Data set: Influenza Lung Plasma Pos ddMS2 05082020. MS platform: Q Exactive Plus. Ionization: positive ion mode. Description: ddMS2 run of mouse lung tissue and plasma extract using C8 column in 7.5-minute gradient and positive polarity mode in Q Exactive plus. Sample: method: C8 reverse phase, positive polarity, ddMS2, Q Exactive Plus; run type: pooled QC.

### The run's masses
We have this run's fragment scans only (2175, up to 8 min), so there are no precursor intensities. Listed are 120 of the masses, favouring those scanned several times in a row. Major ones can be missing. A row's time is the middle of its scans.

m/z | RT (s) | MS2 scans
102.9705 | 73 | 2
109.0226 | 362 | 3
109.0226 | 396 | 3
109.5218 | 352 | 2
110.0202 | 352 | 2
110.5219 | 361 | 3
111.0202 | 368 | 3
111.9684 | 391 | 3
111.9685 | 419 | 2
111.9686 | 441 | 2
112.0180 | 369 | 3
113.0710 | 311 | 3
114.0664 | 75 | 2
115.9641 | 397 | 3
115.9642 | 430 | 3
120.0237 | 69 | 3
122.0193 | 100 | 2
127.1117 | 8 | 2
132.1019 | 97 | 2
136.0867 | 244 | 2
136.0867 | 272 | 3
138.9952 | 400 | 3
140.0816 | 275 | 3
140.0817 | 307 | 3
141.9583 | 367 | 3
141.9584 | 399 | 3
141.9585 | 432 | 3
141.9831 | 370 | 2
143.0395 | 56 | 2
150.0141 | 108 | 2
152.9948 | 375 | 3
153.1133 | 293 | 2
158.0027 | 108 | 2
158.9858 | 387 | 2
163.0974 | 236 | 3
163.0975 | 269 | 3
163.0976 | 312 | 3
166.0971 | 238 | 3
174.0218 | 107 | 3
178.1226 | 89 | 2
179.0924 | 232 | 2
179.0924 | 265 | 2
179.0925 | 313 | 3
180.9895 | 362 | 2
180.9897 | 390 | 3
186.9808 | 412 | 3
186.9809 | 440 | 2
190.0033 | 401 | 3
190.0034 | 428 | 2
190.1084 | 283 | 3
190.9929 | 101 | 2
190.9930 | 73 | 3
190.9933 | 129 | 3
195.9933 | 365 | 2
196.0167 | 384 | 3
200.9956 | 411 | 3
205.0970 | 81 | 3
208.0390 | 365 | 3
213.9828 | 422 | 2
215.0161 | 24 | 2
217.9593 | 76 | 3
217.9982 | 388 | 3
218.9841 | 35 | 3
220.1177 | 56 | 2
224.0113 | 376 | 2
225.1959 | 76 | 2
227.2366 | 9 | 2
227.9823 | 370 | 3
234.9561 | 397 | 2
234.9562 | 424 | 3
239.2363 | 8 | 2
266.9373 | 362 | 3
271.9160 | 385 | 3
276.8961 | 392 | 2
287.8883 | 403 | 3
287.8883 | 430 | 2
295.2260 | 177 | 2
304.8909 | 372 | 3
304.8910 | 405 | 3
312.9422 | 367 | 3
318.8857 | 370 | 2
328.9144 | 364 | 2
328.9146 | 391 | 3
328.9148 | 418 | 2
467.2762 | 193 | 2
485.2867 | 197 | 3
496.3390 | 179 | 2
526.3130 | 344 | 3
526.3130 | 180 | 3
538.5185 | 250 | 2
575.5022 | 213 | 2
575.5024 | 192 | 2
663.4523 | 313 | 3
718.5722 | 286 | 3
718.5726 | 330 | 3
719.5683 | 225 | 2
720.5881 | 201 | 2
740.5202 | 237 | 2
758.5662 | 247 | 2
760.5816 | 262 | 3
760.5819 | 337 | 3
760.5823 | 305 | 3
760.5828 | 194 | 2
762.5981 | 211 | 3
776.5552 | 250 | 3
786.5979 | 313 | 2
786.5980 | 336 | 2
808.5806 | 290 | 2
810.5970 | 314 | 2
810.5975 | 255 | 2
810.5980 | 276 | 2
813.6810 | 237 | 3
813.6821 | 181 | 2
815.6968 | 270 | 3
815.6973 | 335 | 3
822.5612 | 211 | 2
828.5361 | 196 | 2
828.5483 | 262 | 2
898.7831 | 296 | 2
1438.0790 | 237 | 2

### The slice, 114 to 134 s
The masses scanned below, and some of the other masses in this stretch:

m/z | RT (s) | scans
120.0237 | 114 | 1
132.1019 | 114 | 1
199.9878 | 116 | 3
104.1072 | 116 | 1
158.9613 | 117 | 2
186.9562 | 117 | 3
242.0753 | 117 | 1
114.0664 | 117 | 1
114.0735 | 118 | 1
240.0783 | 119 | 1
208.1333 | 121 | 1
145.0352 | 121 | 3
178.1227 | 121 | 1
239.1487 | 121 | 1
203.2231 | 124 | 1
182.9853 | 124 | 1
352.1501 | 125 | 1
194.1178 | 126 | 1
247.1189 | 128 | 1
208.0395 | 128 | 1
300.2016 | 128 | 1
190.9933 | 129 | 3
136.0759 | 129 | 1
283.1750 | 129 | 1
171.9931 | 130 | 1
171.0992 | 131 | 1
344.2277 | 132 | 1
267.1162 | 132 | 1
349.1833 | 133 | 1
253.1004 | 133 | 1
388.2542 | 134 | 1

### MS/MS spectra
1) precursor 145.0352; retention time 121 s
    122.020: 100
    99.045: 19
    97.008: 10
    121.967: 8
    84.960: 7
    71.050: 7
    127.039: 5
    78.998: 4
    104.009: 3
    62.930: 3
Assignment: No confident formula. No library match.

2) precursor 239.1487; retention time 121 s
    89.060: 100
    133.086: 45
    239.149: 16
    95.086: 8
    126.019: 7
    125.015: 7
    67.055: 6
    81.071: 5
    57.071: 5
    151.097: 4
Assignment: [M+H]+ of C10H22O6, probably pentaethylene glycol, OCCOCCOCCOCCOCCO. Class: Organooxygen compounds.
Structure candidates for C10H22O6 [M+H]+, most likely first: 86% pentaethylene glycol, OCCOCCOCCOCCOCCO; 14% something else
Assigned peaks: 57.071: C4H9+; 67.055: C5H7+; 81.071: C6H9+; 89.060: C4H9O2+ from *CCOCCO; 95.086: C7H11+; 133.086: C6H13O3+ from *CCOCCOCCO; 151.097: C6H15O4+ from *OCCOCCOCCO; 239.149: precursor

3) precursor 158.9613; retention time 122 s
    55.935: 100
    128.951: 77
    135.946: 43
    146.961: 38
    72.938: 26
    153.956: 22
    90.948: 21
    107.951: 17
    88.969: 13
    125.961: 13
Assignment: Reads as salt cluster ion.

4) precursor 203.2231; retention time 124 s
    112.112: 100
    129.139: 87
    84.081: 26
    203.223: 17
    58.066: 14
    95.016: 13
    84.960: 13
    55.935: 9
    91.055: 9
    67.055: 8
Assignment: [M+H]+ of C10H26N4, probably Spermine, NCCCNCCCCNCCCN. Class: Organonitrogen compounds.
Structure candidates for C10H26N4 [M+H]+, most likely first: 88% Spermine, NCCCNCCCCNCCCN; 12% something else
Assigned peaks: 58.066: C3H8N+; 67.055: C5H7+; 84.081: C5H10N+; 91.055: C7H7+; 129.139: C7H17N2+ from *CCCCNCCCN; 203.223: precursor

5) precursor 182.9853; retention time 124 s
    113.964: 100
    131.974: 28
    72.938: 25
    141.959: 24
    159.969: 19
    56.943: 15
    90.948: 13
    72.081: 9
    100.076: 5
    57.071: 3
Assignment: Reads as inorganic or metal-containing ion.

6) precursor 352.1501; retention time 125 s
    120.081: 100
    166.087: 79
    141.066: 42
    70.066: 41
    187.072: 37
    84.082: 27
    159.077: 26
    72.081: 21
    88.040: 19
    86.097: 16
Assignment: [M+H]+ of C16H21N3O6; a weak lead is Ala-Asp-Phe, CC(N)C(=O)NC(CC(=O)O)C(=O)NC(Cc1ccccc1)C(=O)O or something close to it.
Assigned peaks: 70.066: C4H8N+; 72.081: C4H10N+; 84.082: C5H10N+; 86.097: C5H12N+; 88.040: C3H6NO2+; 120.081: C8H10N+; 141.066: C6H9N2O2+; 159.077: C6H11N2O3+; 166.087: C9H12NO2+; 187.072: C7H11N2O4+

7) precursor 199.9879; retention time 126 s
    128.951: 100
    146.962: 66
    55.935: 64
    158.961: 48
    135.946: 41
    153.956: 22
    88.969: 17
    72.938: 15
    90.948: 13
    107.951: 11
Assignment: Reads as inorganic or metal-containing ion.

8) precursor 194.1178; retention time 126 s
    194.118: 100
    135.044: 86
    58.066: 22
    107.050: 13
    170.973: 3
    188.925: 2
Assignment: Likely formula C11H16NO2 ([M]+, ion C11H16NO2+).
Structure candidates for C11H16NO2 [M]+, most likely first: 57% (4-carboxyphenyl)methyl-trimethylazanium, C[N+](C)(C)Cc1ccc(C(=O)O)cc1; 6% (3-carboxyphenyl)methyl-trimethylazanium, C[N+](C)(C)Cc1cccc(C(=O)O)c1; 37% something else
Assigned peaks: 58.066: C3H8N+; 107.050: C7H7O+; 135.044: C8H7O2+; 194.118: precursor

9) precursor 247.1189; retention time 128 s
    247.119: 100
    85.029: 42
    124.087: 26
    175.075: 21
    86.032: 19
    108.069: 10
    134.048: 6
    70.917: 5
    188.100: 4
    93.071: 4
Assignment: Likely formula C12H14N4O2 ([M+H]+, ion C12H15N4O2+). This scan alone may not settle the call.
Structure candidates for C12H14N4O2 [M+H]+, most likely first: 44% 4-N-(2,6-dimethoxypyrimidin-4-yl)benzene-1,4-diamine, COc1cc(Nc2ccc(N)cc2)nc(OC)n1; 56% something else
Assigned peaks: 85.029: C4H5O2+; 93.071: C7H9+; 108.069: C6H8N2+•; 124.087: C6H10N3+; 134.048: C7H6N2O+•; 175.075: C9H9N3O+•; 247.119: precursor

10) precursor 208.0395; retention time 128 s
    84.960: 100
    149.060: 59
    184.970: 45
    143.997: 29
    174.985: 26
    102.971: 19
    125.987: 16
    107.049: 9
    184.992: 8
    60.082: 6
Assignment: Likely calcium adduct ion: CaC7H10N3O2+.

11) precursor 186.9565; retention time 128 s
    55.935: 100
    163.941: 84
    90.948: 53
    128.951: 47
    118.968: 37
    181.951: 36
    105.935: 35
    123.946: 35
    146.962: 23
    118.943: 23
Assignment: Reads as inorganic or metal-containing ion.

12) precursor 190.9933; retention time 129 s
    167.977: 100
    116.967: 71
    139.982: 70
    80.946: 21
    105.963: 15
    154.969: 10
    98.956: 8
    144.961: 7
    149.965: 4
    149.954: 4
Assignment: Reads as inorganic or metal-containing ion.

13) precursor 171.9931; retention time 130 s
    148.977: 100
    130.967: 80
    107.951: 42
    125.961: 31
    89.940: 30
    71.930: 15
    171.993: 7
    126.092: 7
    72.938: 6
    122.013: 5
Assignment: Reads as inorganic or metal-containing ion.

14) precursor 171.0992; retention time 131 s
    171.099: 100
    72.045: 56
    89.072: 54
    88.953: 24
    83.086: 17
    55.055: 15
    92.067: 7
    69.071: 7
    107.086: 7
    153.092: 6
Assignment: Best ion formula, uncertain: C7H16NaO3+. This ion alone may not settle the call.

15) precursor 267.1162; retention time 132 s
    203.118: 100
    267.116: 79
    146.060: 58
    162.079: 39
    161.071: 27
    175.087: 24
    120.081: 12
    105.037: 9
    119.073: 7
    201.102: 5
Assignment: Best ion formula, uncertain: C13H19N2O2S+. This scan alone may not settle the call.
Assigned peaks: 105.037: C4H9OS+; 120.081: C8H10N+; 146.060: C9H8NO+; 161.071: C9H9N2O+; 162.079: C9H10N2O+•; 175.087: C10H11N2O+; 201.102: C12H13N2O+; 203.118: C12H15N2O+; 267.116: precursor

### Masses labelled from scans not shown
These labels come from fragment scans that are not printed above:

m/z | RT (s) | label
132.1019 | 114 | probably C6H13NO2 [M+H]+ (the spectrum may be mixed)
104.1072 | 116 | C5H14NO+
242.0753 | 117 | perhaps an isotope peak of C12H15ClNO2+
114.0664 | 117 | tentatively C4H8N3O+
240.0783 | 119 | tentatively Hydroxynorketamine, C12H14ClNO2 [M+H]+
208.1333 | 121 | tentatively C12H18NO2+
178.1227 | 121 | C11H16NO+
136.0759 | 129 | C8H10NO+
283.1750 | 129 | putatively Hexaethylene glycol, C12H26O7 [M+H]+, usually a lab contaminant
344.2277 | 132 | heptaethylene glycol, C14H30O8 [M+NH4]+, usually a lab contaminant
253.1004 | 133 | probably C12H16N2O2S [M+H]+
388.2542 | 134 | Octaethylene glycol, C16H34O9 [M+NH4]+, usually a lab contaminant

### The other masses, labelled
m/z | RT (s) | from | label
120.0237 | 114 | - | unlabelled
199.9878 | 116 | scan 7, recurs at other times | probably an inorganic or metal-containing ion (perhaps background, or a peak's tail)
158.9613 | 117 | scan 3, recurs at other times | probably a salt cluster ion (perhaps background, or a peak's tail)
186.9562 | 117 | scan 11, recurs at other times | probably an inorganic or metal-containing ion (perhaps background, or a peak's tail)
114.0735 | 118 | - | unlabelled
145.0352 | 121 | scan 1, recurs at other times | unlabelled (perhaps background, or a peak's tail)
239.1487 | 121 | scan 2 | likely pentaethylene glycol, C10H22O6 [M+H]+, usually a lab contaminant
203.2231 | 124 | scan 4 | likely Spermine, C10H26N4 [M+H]+
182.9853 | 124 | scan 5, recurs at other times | probably an inorganic or metal-containing ion (perhaps background, or a peak's tail)
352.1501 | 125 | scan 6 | tentatively Ala-Asp-Phe or an isomer, C16H21N3O6 [M+H]+
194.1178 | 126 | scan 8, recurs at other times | probably C11H16NO2 [M]+ (perhaps background, or a peak's tail)
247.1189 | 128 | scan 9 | probably C12H14N4O2 [M+H]+
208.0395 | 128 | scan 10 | probably a calcium adduct ion
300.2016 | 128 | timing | probably [M+NH4]+ of the molecule that gives 283.1750 (putatively Hexaethylene glycol), usually a lab contaminant
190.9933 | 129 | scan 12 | probably an inorganic or metal-containing ion
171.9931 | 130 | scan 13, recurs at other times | probably an inorganic or metal-containing ion (perhaps background, or a peak's tail)
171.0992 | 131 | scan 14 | tentatively C7H16NaO3+
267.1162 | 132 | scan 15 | tentatively C13H19N2O2S+
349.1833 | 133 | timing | probably [M+Na]+ of the molecule that gives 344.2277 (heptaethylene glycol), usually a lab contaminant

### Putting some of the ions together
- At 129 s, 2 masses probably come from one molecule, putatively Hexaethylene glycol (C12H26O7), usually a lab contaminant: 283.1750 [M+H]+ and 300.2016 [M+NH4]+.
- At 132 s, 2 masses probably come from one molecule, heptaethylene glycol (C14H30O8), usually a lab contaminant: 344.2277 [M+NH4]+ and 349.1833 [M+Na]+.